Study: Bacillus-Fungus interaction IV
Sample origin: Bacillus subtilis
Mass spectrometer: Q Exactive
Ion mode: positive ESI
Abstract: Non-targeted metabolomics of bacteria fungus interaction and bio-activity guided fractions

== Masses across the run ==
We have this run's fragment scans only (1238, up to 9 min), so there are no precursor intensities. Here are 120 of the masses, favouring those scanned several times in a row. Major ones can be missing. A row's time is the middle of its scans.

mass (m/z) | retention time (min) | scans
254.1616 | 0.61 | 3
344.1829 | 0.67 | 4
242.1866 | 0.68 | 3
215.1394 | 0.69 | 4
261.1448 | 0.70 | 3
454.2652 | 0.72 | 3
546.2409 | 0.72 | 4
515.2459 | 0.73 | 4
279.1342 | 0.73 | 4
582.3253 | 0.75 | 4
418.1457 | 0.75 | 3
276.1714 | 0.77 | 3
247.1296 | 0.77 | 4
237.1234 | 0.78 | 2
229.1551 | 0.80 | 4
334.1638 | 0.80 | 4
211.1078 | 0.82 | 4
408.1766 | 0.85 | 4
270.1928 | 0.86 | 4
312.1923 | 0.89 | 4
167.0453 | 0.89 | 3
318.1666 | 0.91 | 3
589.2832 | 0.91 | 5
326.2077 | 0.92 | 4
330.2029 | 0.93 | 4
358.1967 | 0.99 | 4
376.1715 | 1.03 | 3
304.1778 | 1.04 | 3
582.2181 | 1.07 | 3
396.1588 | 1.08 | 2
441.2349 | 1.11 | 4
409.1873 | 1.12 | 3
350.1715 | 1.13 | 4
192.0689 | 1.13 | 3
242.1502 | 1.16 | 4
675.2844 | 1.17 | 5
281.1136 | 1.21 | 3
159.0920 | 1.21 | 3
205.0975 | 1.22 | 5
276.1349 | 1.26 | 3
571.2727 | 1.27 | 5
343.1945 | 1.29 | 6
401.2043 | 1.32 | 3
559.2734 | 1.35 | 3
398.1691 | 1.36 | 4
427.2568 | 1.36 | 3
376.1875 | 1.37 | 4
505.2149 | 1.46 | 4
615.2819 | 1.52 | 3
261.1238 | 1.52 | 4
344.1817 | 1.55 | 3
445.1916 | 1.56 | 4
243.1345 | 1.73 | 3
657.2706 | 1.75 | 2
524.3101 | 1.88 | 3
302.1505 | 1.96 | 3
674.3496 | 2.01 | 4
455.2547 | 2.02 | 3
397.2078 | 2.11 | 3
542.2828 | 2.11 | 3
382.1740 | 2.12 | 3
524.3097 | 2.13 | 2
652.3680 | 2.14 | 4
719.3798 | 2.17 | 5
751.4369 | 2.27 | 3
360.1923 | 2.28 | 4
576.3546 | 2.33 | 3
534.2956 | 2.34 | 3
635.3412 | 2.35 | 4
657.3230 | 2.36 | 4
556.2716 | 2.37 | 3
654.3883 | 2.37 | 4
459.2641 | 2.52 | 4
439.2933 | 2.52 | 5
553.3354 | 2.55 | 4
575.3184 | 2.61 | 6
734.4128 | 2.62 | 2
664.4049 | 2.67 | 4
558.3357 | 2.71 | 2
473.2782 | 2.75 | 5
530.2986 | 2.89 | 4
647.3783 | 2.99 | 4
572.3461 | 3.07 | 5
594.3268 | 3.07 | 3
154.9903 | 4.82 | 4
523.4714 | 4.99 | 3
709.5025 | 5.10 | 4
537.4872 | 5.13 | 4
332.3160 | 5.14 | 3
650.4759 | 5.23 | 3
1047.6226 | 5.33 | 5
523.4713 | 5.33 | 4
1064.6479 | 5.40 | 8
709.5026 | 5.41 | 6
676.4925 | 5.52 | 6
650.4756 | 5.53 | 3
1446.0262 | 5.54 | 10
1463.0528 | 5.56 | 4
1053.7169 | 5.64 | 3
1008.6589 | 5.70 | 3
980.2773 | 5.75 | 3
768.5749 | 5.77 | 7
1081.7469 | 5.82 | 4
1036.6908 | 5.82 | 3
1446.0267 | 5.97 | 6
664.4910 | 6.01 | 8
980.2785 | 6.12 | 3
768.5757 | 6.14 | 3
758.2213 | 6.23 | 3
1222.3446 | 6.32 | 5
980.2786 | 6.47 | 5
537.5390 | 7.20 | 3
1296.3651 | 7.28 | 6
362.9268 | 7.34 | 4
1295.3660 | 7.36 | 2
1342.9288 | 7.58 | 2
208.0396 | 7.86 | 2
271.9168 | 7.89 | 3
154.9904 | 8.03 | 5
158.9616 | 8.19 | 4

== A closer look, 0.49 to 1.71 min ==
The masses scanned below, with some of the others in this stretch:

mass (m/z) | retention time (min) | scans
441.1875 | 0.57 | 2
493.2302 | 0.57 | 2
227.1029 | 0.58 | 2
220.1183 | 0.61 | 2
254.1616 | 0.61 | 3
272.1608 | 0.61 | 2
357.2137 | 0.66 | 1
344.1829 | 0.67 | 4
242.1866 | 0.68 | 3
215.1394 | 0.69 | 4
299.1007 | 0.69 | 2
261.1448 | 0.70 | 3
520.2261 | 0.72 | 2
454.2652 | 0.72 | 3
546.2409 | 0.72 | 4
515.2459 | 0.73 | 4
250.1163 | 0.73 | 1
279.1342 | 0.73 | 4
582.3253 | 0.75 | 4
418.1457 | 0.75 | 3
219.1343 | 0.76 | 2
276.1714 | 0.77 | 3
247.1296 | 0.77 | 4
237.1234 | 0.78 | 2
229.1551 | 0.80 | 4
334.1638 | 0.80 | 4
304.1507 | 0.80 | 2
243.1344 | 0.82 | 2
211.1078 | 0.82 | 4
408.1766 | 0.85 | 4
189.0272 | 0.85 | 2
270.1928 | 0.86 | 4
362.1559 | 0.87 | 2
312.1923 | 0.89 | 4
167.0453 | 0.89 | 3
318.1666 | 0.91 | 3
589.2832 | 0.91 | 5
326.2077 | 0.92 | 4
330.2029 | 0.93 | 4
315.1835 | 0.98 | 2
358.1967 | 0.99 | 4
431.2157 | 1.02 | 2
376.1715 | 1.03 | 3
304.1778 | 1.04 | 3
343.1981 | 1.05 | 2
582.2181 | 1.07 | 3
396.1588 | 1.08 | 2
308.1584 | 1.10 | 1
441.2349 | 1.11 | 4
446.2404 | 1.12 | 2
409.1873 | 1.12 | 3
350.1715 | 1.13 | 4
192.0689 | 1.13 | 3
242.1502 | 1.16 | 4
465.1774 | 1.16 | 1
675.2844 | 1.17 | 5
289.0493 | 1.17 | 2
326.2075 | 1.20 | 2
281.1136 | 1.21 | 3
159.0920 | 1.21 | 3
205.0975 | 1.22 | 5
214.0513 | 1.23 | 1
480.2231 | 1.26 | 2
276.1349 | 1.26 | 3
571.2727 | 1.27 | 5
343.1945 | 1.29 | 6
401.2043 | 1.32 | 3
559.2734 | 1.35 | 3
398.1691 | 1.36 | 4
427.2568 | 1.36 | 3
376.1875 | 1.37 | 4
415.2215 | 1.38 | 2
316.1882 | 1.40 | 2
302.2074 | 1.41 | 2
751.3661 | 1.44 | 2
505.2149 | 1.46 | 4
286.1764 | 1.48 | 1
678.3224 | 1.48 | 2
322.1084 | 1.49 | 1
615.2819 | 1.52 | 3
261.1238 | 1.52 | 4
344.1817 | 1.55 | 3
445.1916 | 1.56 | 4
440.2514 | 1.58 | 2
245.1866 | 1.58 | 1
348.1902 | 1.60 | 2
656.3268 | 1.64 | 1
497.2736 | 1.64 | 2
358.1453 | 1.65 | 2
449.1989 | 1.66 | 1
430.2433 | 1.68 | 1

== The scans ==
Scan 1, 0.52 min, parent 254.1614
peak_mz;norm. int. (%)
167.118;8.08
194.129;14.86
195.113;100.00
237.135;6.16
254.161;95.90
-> [M+H]+ of C11H19N5O2; a weak lead is Verpacamide A, NC(N)=NCCCC1NC(=O)C2CCCN2C1=O or something close to it.
Peak formulas, by exact mass:
  167.118: C9H15N2O+ (C2H5N3O lost)
  194.129: C10H16N3O+ (CH4N2O lost)
  195.113: C10H15N2O2+ (CH5N3 lost)
  237.135: C11H17N4O2+ (NH3 lost)
  254.161: precursor

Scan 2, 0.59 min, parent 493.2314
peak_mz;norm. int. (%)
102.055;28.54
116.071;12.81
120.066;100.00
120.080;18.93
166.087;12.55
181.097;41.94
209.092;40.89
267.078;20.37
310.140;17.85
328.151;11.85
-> Likely formula C23H32N4O8 ([M+H]+, ion C23H33N4O8+).
Peak formulas, by exact mass:
  102.055: C4H8NO2+
  116.071: C5H10NO2+
  120.066: C4H10NO3+
  120.080: C8H10N+
  166.087: C9H12NO2+
  181.097: C9H13N2O2+
  209.092: C10H13N2O3+
  267.078: C15H11N2O3+
  310.140: C14H20N3O5+ (C9H13NO3 lost)
  328.151: C14H22N3O6+ (C9H11NO2 lost)

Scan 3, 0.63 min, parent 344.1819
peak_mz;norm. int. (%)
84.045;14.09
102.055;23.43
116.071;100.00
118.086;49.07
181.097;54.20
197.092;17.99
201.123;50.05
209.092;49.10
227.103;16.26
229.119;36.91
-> Likely Glu-Val-Pro, CC(C)C(NC(=O)C(N)CCC(=O)O)C(=O)N1CCCC1C(=O)O or a close isomer (C15H25N3O6, [M+H]+).
Peak formulas, by exact mass:
  84.045: C4H6NO+
  102.055: C4H8NO2+
  116.071: C5H10NO2+
  118.086: C5H12NO2+
  181.097: C9H13N2O2+ (C6H13NO4 lost)
  197.092: C9H13N2O3+ (C6H13NO3 lost)
  201.123: C9H17N2O3+ (C6H9NO3 lost)
  209.092: C10H13N2O3+ (C5H13NO3 lost)
  227.103: C10H15N2O4+ (C5H11NO2 lost)
  229.119: C10H17N2O4+ (C5H9NO2 lost)

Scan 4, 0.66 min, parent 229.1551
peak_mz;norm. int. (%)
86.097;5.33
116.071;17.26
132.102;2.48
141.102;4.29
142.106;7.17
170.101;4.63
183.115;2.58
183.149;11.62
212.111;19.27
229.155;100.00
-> Composition C11H21N2O3+; not identified further. Class: Carboxylic acids and derivatives. May be an in-source fragment.
Peak formulas, by exact mass:
  86.097: C5H12N+ (C6H9NO3 lost)
  116.071: C5H10NO2+ (C6H11NO lost)
  132.102: C6H14NO2+ (C5H7NO lost)
  141.102: C7H13N2O+ (C4H8O2 lost)
  183.149: C10H19N2O+ (CH2O2 lost)
  229.155: precursor

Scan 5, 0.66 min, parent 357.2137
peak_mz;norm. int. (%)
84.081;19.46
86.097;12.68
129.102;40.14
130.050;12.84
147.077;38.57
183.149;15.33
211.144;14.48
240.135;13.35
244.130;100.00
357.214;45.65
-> Likely formula C16H28N4O5 ([M+H]+, ion C16H29N4O5+).
Peak formulas, by exact mass:
  84.081: C5H10N+
  86.097: C5H12N+
  129.102: C6H13N2O+
  130.050: C5H8NO3+
  147.077: C5H11N2O3+
  183.149: C10H19N2O+ (C6H10N2O4 lost)
  211.144: C11H19N2O2+ (C5H10N2O3 lost)
  240.135: C11H18N3O3+ (C5H11NO2 lost)
  244.130: C10H18N3O4+ (C6H11NO lost)
  357.214: precursor
Ranked candidates for C16H28N4O5 [M+H]+:
  Leu-Pro-Gln, CC(C)CC(N)C(=O)N1CCCC1C(=O)NC(CCC(N)=O)C(=O)O 19%
  Ile-Pro-Gln, CCC(C)C(N)C(=O)N1CCCC1C(=O)NC(CCC(N)=O)C(=O)O 15%
  something else 66%

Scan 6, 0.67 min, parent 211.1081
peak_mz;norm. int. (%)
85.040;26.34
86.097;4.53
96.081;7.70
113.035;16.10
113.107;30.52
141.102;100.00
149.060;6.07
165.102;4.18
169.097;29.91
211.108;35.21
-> Composition C10H15N2O3+; not identified further.
Peak formulas, by exact mass:
  85.040: C3H5N2O+ (C7H10O2 lost)
  86.097: C5H12N+ (C5H3NO3 lost)
  96.081: C6H10N+ (C4H5NO3 lost)
  113.035: C4H5N2O2+ (C6H10O lost)
  113.107: C6H13N2+ (C4H2O3 lost)
  141.102: C7H13N2O+ (C3H2O2 lost)
  149.060: C9H9O2+ (CH6N2O lost)
  165.102: C9H13N2O+ (CH2O2 lost)
  169.097: C8H13N2O2+ (C2H2O lost)
  211.108: precursor
Ranked candidates for C10H14N2O3 [M+H]+:
  1-acetyl-3-(2-methylpropylidene)piperazine-2,5-dione, CC(=O)N1CC(=O)NC(=CC(C)C)C1=O 16%
  something else 84%

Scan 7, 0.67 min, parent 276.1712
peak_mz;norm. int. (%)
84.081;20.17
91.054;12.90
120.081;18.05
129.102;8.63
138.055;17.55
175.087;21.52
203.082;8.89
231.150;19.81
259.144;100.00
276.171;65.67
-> Composition C15H22N3O2+; not identified further.
Peak formulas, by exact mass:
  84.081: C5H10N+ (C10H12N2O2 lost)
  91.054: C7H7+ (C8H15N3O2 lost)
  120.081: C8H10N+ (C7H12N2O2 lost)
  129.102: C6H13N2O+ (C9H9NO lost)
  138.055: C7H8NO2+ (C8H14N2 lost)
  175.087: C10H11N2O+ (C5H11NO lost)
  203.082: C11H11N2O2+ (C4H11N lost)
  231.150: C14H19N2O+ (CH3NO lost)
  259.144: C15H19N2O2+ (NH3 lost)
  276.171: precursor
Ranked candidates for C15H21N3O2 [M+H]+:
  3-(4-aminobutyl)-6-benzylpiperazine-2,5-dione, NCCCCC1NC(=O)C(Cc2ccccc2)NC1=O 41%
  something else 59%

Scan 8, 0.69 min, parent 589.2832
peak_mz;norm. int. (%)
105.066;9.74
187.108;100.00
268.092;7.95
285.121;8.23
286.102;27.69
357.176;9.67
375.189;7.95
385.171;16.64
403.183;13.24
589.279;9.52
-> Likely formula C24H40N6O11 ([M+H]+, ion C24H41N6O11+). Class: Carboxylic acids and derivatives.
Peak formulas, by exact mass:
  105.066: C3H9N2O2+
  187.108: C8H15N2O3+
  268.092: C11H14N3O5+
  375.189: C15H27N4O7+
  403.183: C16H27N4O8+ (C8H14N2O3 lost)
  589.279: precursor
Ranked candidates for C24H40N6O11 [M+H]+:
  CC(NC(=O)C1CCCN1C(=O)C(NC(=O)C(NC(=O)C(CC(=O)O)NC(=O)C(N)CO)C(C)O)C(C)C)C(=O)O (in silico) 11%
  something else 89%

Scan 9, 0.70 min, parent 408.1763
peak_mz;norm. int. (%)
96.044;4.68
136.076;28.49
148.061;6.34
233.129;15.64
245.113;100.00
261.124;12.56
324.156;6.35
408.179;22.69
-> Likely Tyr-Pro-Glu, NC(Cc1ccc(O)cc1)C(=O)N1CCCC1C(=O)NC(CCC(=O)O)C(=O)O or a close isomer (C19H25N3O7, [M+H]+).
Peak formulas, by exact mass:
  96.044: C5H6NO+
  136.076: C8H10NO+
  148.061: C5H10NO4+
  233.129: C13H17N2O2+ (C6H9NO5 lost)
  245.113: C10H17N2O5+ (C9H9NO2 lost)
  261.124: C14H17N2O3+ (C5H9NO4 lost)
  324.156: C15H22N3O5+ (C4H4O2 lost)
  408.179: precursor

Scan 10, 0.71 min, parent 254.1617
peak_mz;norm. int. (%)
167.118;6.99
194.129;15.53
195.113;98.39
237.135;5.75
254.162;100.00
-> [M+H]+ of C11H19N5O2; a weak lead is Verpacamide A, NC(N)=NCCCC1NC(=O)C2CCCN2C1=O or something close to it. Class: Carboxylic acids and derivatives.
Peak formulas, by exact mass:
  167.118: C9H15N2O+ (C2H5N3O lost)
  194.129: C10H16N3O+ (CH4N2O lost)
  195.113: C10H15N2O2+ (CH5N3 lost)
  237.135: C11H17N4O2+ (NH3 lost)
  254.162: precursor

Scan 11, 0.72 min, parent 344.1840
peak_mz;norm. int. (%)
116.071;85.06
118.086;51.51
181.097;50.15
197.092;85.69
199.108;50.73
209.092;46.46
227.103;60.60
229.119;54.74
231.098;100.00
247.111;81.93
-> Likely formula C15H25N3O6 ([M+H]+, ion C15H26N3O6+). A better scan would help confirm this.
Peak formulas, by exact mass:
  116.071: C5H10NO2+
  118.086: C5H12NO2+
  181.097: C9H13N2O2+ (C6H13NO4 lost)
  197.092: C9H13N2O3+ (C6H13NO3 lost)
  199.108: C9H15N2O3+ (C6H11NO3 lost)
  209.092: C10H13N2O3+ (C5H13NO3 lost)
  227.103: C10H15N2O4+ (C5H11NO2 lost)
  229.119: C10H17N2O4+ (C5H9NO2 lost)
  231.098: C9H15N2O5+ (C6H11NO lost)
Ranked candidates for C15H25N3O6 [M+H]+:
  Glu-Val-Pro, CC(C)C(NC(=O)C(N)CCC(=O)O)C(=O)N1CCCC1C(=O)O 10%
  Leu-Asp-Pro, CC(C)CC(N)C(=O)NC(CC(=O)O)C(=O)N1CCCC1C(=O)O 9%
  Ile-Asp-Pro, CCC(C)C(N)C(=O)NC(CC(=O)O)C(=O)N1CCCC1C(=O)O 8%
  Asp-Ile-Pro, CCC(C)C(NC(=O)C(N)CC(=O)O)C(=O)N1CCCC1C(=O)O 6%
  Val-Glu-Pro, CC(C)C(N)C(=O)NC(CCC(=O)O)C(=O)N1CCCC1C(=O)O 4%
  something else 63%

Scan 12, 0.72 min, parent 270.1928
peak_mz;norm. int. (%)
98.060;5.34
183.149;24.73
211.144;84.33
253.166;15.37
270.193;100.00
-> [M+H]+ of C12H23N5O2; a weak lead is cyclo(L-Leu-Arg), CC(C)CC1NC(=O)C(CCCNC(=N)N)NC1=O or something close to it.
Peak formulas, by exact mass:
  98.060: C5H8NO+ (C7H16N4O lost)
  183.149: C10H19N2O+ (C2H5N3O lost)
  211.144: C11H19N2O2+ (CH5N3 lost)
  253.166: C12H21N4O2+ (NH3 lost)
  270.193: precursor
Ranked candidates for C12H23N5O2 [M+H]+:
  cyclo(L-Leu-Arg), CC(C)CC1NC(=O)C(CCCNC(=N)N)NC1=O 36%
  CCC(C)C1NC(=O)C(CCCNC(=N)N)NC1=O (in silico) 8%
  something else 56%

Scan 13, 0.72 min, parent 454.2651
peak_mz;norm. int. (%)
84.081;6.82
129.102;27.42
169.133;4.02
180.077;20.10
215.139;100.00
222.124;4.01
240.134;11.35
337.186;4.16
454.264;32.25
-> Ranked ion formulas (unconfirmed): C21H36N5O6+ 0.14. Fragments with one fitting formula: 129.102 C6H13N2O+, 84.081 C5H10N+.

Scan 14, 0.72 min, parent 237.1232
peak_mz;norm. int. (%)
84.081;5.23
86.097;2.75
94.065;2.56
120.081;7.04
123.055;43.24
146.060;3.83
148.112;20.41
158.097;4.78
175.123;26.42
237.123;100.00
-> Composition C12H17N2O3+; not identified further.
Peak formulas, by exact mass:
  84.081: C5H10N+ (C7H7NO3 lost)
  86.097: C5H12N+ (C7H5NO3 lost)
  94.065: C6H8N+ (C6H9NO3 lost)
  120.081: C8H10N+ (C4H7NO3 lost)
  123.055: C6H7N2O+ (C6H10O2 lost)
  146.060: C9H8NO+ (C3H9NO2 lost)
  148.112: C10H14N+ (C2H3NO3 lost)
  158.097: C11H12N+ (CH5NO3 lost)
  175.123: C11H15N2+ (CH2O3 lost)
  237.123: precursor
Ranked candidates for C12H17N2O3 [M]+:
  NC(=O)c1ccc[n+](CCCCCC(=O)O)c1 (in silico) 12%
  something else 88%

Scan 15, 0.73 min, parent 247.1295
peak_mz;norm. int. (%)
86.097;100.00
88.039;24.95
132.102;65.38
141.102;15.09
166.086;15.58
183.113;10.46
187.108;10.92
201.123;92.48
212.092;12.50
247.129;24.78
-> [M+H]+ of C10H18N2O5. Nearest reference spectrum aspartylleucine, CC(C)CC(NC(=O)C(N)CC(=O)O)C(=O)O; the fit is partial, so an isomer is as likely.
Peak formulas, by exact mass:
  86.097: C5H12N+ (C5H7NO5 lost)
  88.039: C3H6NO2+ (C7H13NO3 lost)
  132.102: C6H14NO2+ (C4H5NO3 lost)
  141.102: C7H13N2O+ (C3H6O4 lost)
  166.086: C9H12NO2+
  183.113: C9H15N2O2+ (CH2O2 + H2O lost)
  187.108: C8H15N2O3+ (C2H4O2 lost)
  201.123: C9H17N2O3+ (CH2O2 lost)
  212.092: C10H14NO4+ (H2O + NH3 lost)
  247.129: precursor

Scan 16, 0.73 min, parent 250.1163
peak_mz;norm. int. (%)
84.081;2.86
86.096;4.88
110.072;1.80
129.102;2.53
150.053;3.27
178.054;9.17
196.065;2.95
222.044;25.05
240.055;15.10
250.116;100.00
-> Composition C10H17N3NaO3+; not identified further. This ion alone may not settle the call.

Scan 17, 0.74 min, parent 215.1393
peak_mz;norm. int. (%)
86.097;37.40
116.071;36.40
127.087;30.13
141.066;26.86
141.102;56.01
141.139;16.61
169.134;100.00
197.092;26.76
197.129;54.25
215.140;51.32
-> Composition C10H19N2O3+; not identified further. May be an in-source fragment.
Peak formulas, by exact mass:
  86.097: C5H12N+ (C5H7NO3 lost)
  116.071: C5H10NO2+ (C5H9NO lost)
  127.087: C6H11N2O+ (C4H8O2 lost)
  141.066: C6H9N2O2+ (C4H10O lost)
  141.102: C7H13N2O+ (C3H6O2 lost)
  141.139: C8H17N2+ (C2H2O3 lost)
  169.134: C9H17N2O+ (CH2O2 lost)
  197.129: C10H17N2O2+ (H2O lost)
  215.140: precursor

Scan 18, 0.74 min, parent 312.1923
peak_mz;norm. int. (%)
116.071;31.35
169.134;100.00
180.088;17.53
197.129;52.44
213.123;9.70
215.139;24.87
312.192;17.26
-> Composition C15H26N3O4+; not identified further. May be an in-source fragment.
Peak formulas, by exact mass:
  116.071: C5H10NO2+ (C10H16N2O2 lost)
  169.134: C9H17N2O+ (C6H9NO3 lost)
  197.129: C10H17N2O2+ (C5H9NO2 lost)
  213.123: C10H17N2O3+ (C5H9NO lost)
  215.139: C10H19N2O3+ (C5H7NO lost)
  312.192: precursor

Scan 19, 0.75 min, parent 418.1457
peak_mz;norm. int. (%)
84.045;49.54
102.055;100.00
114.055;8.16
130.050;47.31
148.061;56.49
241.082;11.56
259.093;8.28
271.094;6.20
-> Likely formula C16H23N3O10 ([M+H]+, ion C16H24N3O10+).
Peak formulas, by exact mass:
  84.045: C4H6NO+
  102.055: C4H8NO2+
  114.055: C5H8NO2+
  130.050: C5H8NO3+
  148.061: C5H10NO4+
  241.082: C10H13N2O5+ (C6H11NO5 lost)
  259.093: C10H15N2O6+ (C6H9NO4 lost)
  271.094: C11H15N2O6+ (C5H9NO4 lost)

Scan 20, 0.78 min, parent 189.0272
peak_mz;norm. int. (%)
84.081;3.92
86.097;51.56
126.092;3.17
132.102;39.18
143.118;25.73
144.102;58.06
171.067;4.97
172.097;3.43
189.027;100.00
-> Composition C7H6N2NaO3+; not identified further. This ion alone may not settle the call. Some main peaks are unassigned, so the spectrum may be mixed.

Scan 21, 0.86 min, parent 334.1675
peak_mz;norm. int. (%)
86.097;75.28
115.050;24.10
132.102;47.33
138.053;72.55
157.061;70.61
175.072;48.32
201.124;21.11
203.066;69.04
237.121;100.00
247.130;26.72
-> Fragments with one fitting formula: 132.102 C6H14NO2+, 115.050 C4H7N2O2+, 86.097 C5H12N+. Often a marker: 86.097 (leucine or isoleucine immonium); isomers are possible.

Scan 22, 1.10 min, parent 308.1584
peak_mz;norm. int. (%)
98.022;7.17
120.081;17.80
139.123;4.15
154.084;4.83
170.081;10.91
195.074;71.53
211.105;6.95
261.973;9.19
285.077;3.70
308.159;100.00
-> Likely formula C13H23N3O4 ([M+Na]+, ion C13H23N3NaO4+).
Peak formulas, by exact mass:
  98.022: C2H5NNaO2+
  120.081: C8H10N+ (C5H13N2NaO4 lost)
  139.123: C8H15N2+ (C5H8NNaO4 lost)
  154.084: C6H13NNaO2+ (C7H10N2O2 lost)
  170.081: C8H12NO3+ (C5H11N2NaO lost)
  195.074: C7H12N2NaO3+ (C6H11NO lost)
  211.105: C8H16N2NaO3+ (C5H7NO lost)
  308.159: precursor

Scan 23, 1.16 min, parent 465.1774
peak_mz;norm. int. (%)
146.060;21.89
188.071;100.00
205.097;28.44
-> Tentative composition C21H29N4O6S+.
Peak formulas, by exact mass:
  146.060: C9H8NO+
  188.071: C11H10NO2+
  205.097: C11H13N2O2+
Ranked candidates for C21H28N4O6S [M+H]+:
  CSCCC(NC(=O)C(N)CCC(=O)O)C(=O)NC(Cc1c[nH]c2ccccc12)C(=O)O 15%
  CSCCC(N)C(=O)NC(CCC(=O)O)C(=O)NC(Cc1c[nH]c2ccccc12)C(=O)O 10%
  something else 75%

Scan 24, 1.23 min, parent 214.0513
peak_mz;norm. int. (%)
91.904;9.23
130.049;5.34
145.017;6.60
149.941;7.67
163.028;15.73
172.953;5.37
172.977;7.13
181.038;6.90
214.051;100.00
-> Composition C7H13NNaO3S+; not identified further. This ion alone may not settle the call.

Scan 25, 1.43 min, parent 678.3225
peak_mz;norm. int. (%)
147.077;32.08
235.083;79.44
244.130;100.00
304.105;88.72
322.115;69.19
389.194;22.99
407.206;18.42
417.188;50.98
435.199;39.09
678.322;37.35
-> Tentative composition C29H44N9O10+. Class: Polypeptides.
Peak formulas, by exact mass:
  147.077: C5H11N2O3+
  235.083: C10H11N4O3+
  678.322: precursor

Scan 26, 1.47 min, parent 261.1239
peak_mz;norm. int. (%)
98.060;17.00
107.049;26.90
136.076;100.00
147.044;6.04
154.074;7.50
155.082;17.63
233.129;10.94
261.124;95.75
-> [M+H]+ of cyclo(tyrosyl-prolyl) (C14H16N2O3); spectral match. O=C1C(Cc2ccc(O)cc2)N=C(O)C2CCCN12.
Peak formulas, by exact mass:
  98.060: C5H8NO+ (C9H9NO2 lost)
  107.049: C7H7O+ hydroxybenzyl
  136.076: C8H10NO+ tyrosine immonium
  147.044: C9H7O2+ (C5H10N2O lost)
  155.082: C7H11N2O2+ (C7H6O lost)
  233.129: C13H17N2O2+ (CO lost)
  261.124: precursor

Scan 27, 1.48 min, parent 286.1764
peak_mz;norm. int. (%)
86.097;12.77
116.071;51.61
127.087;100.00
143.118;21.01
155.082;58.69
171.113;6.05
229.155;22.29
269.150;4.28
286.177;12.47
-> Likely formula C13H23N3O4 ([M+H]+, ion C13H24N3O4+).
Peak formulas, by exact mass:
  86.097: C5H12N+
  116.071: C5H10NO2+ (C8H14N2O2 lost)
  127.087: C6H11N2O+ (C7H13NO3 lost)
  143.118: C7H15N2O+ (C6H9NO3 lost)
  155.082: C7H11N2O2+ (C6H13NO2 lost)
  171.113: C8H15N2O2+ (C5H9NO2 lost)
  229.155: C11H21N2O3+ (C2H3NO lost)
  269.150: C13H21N2O4+ (NH3 lost)
  286.177: precursor
Ranked candidates for C13H23N3O4 [M+H]+:
  Gly-Pro-Ile, CCC(C)C(NC(=O)C1CCCN1C(=O)CN)C(=O)O 20%
  Gly-Pro-Leu, CC(C)CC(NC(=O)C1CCCN1C(=O)CN)C(=O)O 17%
  something else 63%

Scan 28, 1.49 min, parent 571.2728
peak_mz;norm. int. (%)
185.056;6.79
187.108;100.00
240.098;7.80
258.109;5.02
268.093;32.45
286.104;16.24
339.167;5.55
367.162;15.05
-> Likely formula C24H38N6O10 ([M+H]+, ion C24H39N6O10+).
Peak formulas, by exact mass:
  185.056: C7H9N2O4+
  187.108: C8H15N2O3+
  240.098: C10H14N3O4+
  258.109: C10H16N3O5+
  268.093: C11H14N3O5+
  286.104: C11H16N3O6+
  339.167: C15H23N4O5+
  367.162: C16H23N4O6+

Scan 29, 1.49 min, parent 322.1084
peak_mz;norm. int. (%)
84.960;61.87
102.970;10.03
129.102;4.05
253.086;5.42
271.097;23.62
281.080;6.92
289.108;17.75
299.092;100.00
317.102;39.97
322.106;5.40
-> Likely calcium adduct ion: CaC13H20N3O4+.

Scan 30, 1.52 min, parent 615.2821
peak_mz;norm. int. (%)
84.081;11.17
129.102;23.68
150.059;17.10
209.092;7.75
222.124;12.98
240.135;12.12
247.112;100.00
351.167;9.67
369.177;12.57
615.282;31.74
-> Likely formula C26H42N6O9S ([M+H]+, ion C26H43N6O9S+).
Peak formulas, by exact mass:
  84.081: C5H10N+
  129.102: C6H13N2O+
  150.059: C5H12NO2S+
  209.092: C10H13N2O3+
  222.124: C11H16N3O2+
  240.135: C11H18N3O3+
  369.177: C16H25N4O6+
  615.282: precursor
Ranked candidates for C26H42N6O9S [M+H]+:
  CSCCC(NC(=O)C1CCCN1C(=O)C(CCC(=O)O)NC(=O)C(CCCCN)NC(=O)C1CCC(=O)N1)C(=O)O (in silico) 23%
  something else 77%

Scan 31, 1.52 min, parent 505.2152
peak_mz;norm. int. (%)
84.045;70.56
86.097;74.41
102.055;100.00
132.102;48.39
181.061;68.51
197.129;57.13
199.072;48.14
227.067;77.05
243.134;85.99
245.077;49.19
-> Likely formula C20H32N4O11 ([M+H]+, ion C20H33N4O11+). Class: Polypeptides.
Peak formulas, by exact mass:
  84.045: C4H6NO+
  86.097: C5H12N+
  102.055: C4H8NO2+
  132.102: C6H14NO2+
  181.061: C8H9N2O3+
  197.129: C10H17N2O2+
  199.072: C8H11N2O4+
  227.067: C9H11N2O5+
  243.134: C11H19N2O4+
  245.077: C9H13N2O6+

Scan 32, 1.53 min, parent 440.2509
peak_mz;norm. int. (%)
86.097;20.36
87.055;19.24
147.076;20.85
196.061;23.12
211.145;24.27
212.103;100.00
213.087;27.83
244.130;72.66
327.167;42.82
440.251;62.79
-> Likely formula C20H33N5O6 ([M+H]+, ion C20H34N5O6+).
Peak formulas, by exact mass:
  86.097: C5H12N+
  87.055: C3H7N2O+
  147.076: C5H11N2O3+
  196.061: C9H10NO4+
  211.145: C11H19N2O2+
  212.103: C9H14N3O3+
  213.087: C9H13N2O4+
  244.130: C10H18N3O4+ (C10H16N2O2 lost)
  327.167: C14H23N4O5+ (C6H11NO lost)
  440.251: precursor
Ranked candidates for C20H33N5O6 [M+H]+:
  CC(C)CC(N)C(=O)N1CCCC1C(=O)NC(CC(N)=O)C(=O)N1CCCC1C(=O)O (in silico) 6%
  CCC(C)C(N)C(=O)N1CCCC1C(=O)NC(CC(N)=O)C(=O)N1CCCC1C(=O)O (in silico) 4%
  something else 90%

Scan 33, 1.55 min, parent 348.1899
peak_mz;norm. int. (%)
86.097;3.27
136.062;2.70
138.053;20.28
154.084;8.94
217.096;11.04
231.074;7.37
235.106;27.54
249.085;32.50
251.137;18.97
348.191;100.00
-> Likely formula C16H27N3O4 ([M+Na]+, ion C16H27N3NaO4+). This ion alone may not settle the call.
Peak formulas, by exact mass:
  86.097: C5H12N+
  138.053: C5H9NNaO2+
  154.084: C6H13NNaO2+ (C10H14N2O2 lost)
  217.096: C10H14N2NaO2+ (C6H13NO2 lost)
  231.074: C10H12N2NaO3+ (C6H15NO lost)
  235.106: C10H16N2NaO3+ (C6H11NO lost)
  249.085: C10H14N2NaO4+ (C6H13N lost)
  251.137: C11H20N2NaO3+ (C5H7NO lost)
  348.191: precursor

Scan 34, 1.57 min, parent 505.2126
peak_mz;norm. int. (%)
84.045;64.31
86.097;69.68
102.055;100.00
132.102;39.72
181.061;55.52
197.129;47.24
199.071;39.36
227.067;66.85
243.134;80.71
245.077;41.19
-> Likely formula C20H32N4O11 ([M+H]+, ion C20H33N4O11+). Class: Polypeptides.
Peak formulas, by exact mass:
  84.045: C4H6NO+
  86.097: C5H12N+
  102.055: C4H8NO2+
  132.102: C6H14NO2+
  181.061: C8H9N2O3+
  197.129: C10H17N2O2+
  199.071: C8H11N2O4+
  227.067: C9H11N2O5+
  243.134: C11H19N2O4+
  245.077: C9H13N2O6+

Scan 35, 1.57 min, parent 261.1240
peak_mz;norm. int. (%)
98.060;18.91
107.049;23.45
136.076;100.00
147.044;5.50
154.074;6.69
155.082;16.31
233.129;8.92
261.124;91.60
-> Putatively cyclo(tyrosyl-prolyl) (C14H16N2O3, [M+H]+): c1cc(O)ccc1CC1N=C(O)C2CCCN2C1=O.
Peak formulas, by exact mass:
  98.060: C5H8NO+ (C9H9NO2 lost)
  107.049: C7H7O+ hydroxybenzyl
  136.076: C8H10NO+ tyrosine immonium
  147.044: C9H7O2+ (C5H10N2O lost)
  155.082: C7H11N2O2+ (C7H6O lost)
  233.129: C13H17N2O2+ (CO lost)
  261.124: precursor

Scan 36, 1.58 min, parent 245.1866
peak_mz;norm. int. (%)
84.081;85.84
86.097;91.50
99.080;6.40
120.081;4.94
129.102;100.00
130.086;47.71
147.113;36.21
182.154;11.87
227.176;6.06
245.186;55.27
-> Tentatively 6-amino-2-(hexanoylamino)hexanoic acid, CCCCCC(=O)NC(CCCCN)C(=O)O (C12H24N2O3, [M+H]+). Class: Carboxylic acids and derivatives.
Peak formulas, by exact mass:
  84.081: C5H10N+ (C7H15NO3 lost)
  86.097: C5H12N+ (C7H13NO3 lost)
  99.080: C6H11O+ (C6H14N2O2 lost)
  120.081: C8H10N+
  129.102: C6H13N2O+ (C6H12O2 lost)
  130.086: C6H12NO2+ (C6H13NO lost)
  147.113: C6H15N2O2+ (C6H10O lost)
  182.154: C11H20NO+ (CH5NO2 lost)
  227.176: C12H23N2O2+ (H2O lost)
  245.186: precursor
Ranked candidates for C12H24N2O3 [M+H]+:
  6-amino-2-(hexanoylamino)hexanoic acid, CCCCCC(=O)NC(CCCCN)C(=O)O 62%
  2-amino-6-(hexanoylamino)hexanoic acid, CCCCCC(=O)NCCCCC(N)C(=O)O 5%
  something else 33%

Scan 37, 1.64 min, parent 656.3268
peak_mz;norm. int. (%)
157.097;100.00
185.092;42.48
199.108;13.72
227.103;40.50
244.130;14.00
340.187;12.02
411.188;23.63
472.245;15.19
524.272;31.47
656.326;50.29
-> Likely formula C28H45N7O11 ([M+H]+, ion C28H46N7O11+). A better scan would help confirm this.
Peak formulas, by exact mass:
  157.097: C7H13N2O2+
  185.092: C8H13N2O3+
  199.108: C9H15N2O3+
  472.245: C25H34N3O6+ (C3H12N4O5 lost)
  524.272: C24H38N5O8+ (C4H8N2O3 lost)
  656.326: precursor
Ranked candidates for C28H45N7O11 [M+H]+:
  CCC(C)C(NC(=O)C(CCC(=O)O)NC(=O)C1CCCN1C(=O)C1CCCN1C(=O)C(N)CO)C(=O)NC(CC(N)=O)C(=O)O 23%
  something else 77%

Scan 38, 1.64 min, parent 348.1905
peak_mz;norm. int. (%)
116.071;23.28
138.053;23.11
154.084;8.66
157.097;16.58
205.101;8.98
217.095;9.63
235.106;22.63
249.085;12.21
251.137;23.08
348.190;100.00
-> Likely formula C16H27N3O4 ([M+Na]+, ion C16H27N3NaO4+). This ion alone may not settle the call.
Peak formulas, by exact mass:
  116.071: C5H10NO2+
  138.053: C5H9NNaO2+
  154.084: C6H13NNaO2+ (C10H14N2O2 lost)
  157.097: C7H13N2O2+ (C9H14NNaO2 lost)
  217.095: C10H14N2NaO2+ (C6H13NO2 lost)
  235.106: C10H16N2NaO3+ (C6H11NO lost)
  249.085: C10H14N2NaO4+ (C6H13N lost)
  251.137: C11H20N2NaO3+ (C5H7NO lost)
  348.190: precursor

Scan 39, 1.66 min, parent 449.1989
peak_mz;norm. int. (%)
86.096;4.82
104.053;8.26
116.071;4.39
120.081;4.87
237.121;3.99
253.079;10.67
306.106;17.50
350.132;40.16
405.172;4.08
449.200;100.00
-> Fragments with one fitting formula: 120.081 C8H10N+, 116.071 C5H10NO2+, 86.096 C5H12N+.

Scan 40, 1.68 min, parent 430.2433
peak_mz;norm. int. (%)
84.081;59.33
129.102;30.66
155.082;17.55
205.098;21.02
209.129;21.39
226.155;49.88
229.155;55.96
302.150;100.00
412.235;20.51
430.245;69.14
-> Ranked ion formulas (unconfirmed): C22H32N5O4+ 0.19. Fragments with one fitting formula: 129.102 C6H13N2O+, 84.081 C5H10N+. Often a marker: 84.081 (lysine or pipecolate immonium); isomers are possible.

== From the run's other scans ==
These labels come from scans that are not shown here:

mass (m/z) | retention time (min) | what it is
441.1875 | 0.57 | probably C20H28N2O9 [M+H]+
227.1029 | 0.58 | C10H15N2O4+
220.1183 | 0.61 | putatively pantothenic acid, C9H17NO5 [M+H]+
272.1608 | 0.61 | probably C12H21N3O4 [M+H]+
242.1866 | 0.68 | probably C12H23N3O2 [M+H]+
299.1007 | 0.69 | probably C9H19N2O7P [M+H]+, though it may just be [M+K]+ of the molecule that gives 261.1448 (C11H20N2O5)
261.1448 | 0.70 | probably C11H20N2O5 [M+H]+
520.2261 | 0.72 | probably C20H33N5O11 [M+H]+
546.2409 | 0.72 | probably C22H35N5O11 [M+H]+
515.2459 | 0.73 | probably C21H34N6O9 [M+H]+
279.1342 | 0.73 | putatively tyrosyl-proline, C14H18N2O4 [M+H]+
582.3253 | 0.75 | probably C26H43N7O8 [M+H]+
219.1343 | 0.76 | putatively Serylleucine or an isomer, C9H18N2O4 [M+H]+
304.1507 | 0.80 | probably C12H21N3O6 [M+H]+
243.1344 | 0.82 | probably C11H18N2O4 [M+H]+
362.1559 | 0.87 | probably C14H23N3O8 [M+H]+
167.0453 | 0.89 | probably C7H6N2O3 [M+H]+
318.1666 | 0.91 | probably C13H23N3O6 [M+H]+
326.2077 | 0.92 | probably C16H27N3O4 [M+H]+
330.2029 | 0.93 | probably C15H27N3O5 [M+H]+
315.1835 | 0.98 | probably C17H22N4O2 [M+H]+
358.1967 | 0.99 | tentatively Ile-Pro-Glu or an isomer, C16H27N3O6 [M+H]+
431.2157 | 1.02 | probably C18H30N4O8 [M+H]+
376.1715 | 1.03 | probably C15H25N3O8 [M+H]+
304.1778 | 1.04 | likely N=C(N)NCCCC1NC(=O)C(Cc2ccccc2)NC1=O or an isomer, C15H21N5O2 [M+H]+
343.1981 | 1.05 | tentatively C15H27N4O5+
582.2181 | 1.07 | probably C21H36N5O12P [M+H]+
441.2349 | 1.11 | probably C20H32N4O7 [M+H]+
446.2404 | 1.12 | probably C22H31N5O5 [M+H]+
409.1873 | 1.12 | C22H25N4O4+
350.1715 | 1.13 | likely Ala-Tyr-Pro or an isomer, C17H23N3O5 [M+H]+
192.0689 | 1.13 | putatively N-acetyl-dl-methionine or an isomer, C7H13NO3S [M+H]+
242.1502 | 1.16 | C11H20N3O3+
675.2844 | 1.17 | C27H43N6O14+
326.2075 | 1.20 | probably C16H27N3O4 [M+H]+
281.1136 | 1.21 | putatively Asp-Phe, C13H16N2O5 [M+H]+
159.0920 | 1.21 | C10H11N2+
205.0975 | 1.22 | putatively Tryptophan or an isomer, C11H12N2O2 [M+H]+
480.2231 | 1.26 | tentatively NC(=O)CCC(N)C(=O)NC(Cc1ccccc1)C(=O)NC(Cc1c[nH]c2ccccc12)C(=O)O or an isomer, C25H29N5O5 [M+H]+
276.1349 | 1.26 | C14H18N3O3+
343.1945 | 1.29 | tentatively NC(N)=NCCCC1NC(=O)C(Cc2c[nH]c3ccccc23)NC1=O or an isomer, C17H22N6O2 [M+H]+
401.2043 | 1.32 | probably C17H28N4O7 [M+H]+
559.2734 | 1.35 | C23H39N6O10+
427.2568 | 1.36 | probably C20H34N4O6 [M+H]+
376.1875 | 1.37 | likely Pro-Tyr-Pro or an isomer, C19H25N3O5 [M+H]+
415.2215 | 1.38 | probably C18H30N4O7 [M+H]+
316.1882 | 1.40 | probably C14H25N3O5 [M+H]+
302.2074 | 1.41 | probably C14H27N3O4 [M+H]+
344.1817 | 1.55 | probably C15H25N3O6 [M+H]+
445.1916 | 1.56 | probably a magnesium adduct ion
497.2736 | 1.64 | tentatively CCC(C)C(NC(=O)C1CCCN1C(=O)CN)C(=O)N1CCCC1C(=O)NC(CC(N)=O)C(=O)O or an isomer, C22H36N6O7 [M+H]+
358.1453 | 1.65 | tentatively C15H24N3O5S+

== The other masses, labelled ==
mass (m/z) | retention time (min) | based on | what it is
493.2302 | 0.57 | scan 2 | probably C23H32N4O8 [M+H]+
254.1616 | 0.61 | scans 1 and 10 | tentatively Verpacamide A or an isomer, C11H19N5O2 [M+H]+
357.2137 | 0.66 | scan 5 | probably C16H28N4O5 [M+H]+
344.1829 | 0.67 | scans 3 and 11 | likely Glu-Val-Pro or an isomer, C15H25N3O6 [M+H]+
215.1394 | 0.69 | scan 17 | C10H19N2O3+
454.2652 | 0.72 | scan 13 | no label
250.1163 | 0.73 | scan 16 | probably C10H17N3NaO3+
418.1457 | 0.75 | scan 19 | probably C16H23N3O10 [M+H]+
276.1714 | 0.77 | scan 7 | C15H22N3O2+
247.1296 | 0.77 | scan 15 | tentatively aspartylleucine or an isomer, C10H18N2O5 [M+H]+
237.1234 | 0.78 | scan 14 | C12H17N2O3+
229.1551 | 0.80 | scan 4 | C11H21N2O3+
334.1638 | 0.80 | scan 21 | no label
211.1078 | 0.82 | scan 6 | C10H15N2O3+
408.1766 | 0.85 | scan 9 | likely Tyr-Pro-Glu or an isomer, C19H25N3O7 [M+H]+
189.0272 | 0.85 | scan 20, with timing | probably [M+Na]+ of the molecule that gives 167.0453 (C7H6N2O3)
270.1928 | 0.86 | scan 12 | tentatively cyclo(L-Leu-Arg) or an isomer, C12H23N5O2 [M+H]+
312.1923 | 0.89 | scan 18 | C15H26N3O4+
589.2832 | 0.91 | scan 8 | probably C24H40N6O11 [M+H]+
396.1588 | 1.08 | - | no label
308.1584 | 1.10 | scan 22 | probably C13H23N3O4 [M+Na]+
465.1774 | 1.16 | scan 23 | tentatively C21H29N4O6S+
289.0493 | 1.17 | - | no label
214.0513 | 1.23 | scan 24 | probably C7H13NNaO3S+
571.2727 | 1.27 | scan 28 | probably C24H38N6O10 [M+H]+
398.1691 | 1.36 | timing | probably [M+Na]+ of the molecule that gives 376.1875 (likely Pro-Tyr-Pro or an isomer)
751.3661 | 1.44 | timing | probably [2M+H]+ of the molecule that gives 376.1875 (likely Pro-Tyr-Pro or an isomer)
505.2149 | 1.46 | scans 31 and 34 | probably C20H32N4O11 [M+H]+
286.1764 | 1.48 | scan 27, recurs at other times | probably C13H23N3O4 [M+H]+ (perhaps background, or a peak's tail)
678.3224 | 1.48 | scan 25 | tentatively C29H44N9O10+
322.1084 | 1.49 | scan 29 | probably a calcium adduct ion
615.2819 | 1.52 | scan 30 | probably C26H42N6O9S [M+H]+
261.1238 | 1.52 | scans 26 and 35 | putatively cyclo(tyrosyl-prolyl), C14H16N2O3 [M+H]+
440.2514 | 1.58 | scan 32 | probably C20H33N5O6 [M+H]+
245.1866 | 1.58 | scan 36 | tentatively 6-amino-2-(hexanoylamino)hexanoic acid, C12H24N2O3 [M+H]+
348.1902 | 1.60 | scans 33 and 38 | probably C16H27N3O4 [M+Na]+
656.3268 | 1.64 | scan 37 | probably C28H45N7O11 [M+H]+
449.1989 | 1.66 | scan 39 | no label
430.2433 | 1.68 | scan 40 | no label

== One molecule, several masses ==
- At 0.89 min, 2 masses probably come from one molecule, C7H6N2O3: 167.0453 [M+H]+ and 189.0272 [M+Na]+.
- At 1.37 min, 3 masses probably come from one molecule, likely Pro-Tyr-Pro or an isomer (C19H25N3O5): 376.1875 [M+H]+, 398.1691 [M+Na]+ and 751.3661 [2M+H]+.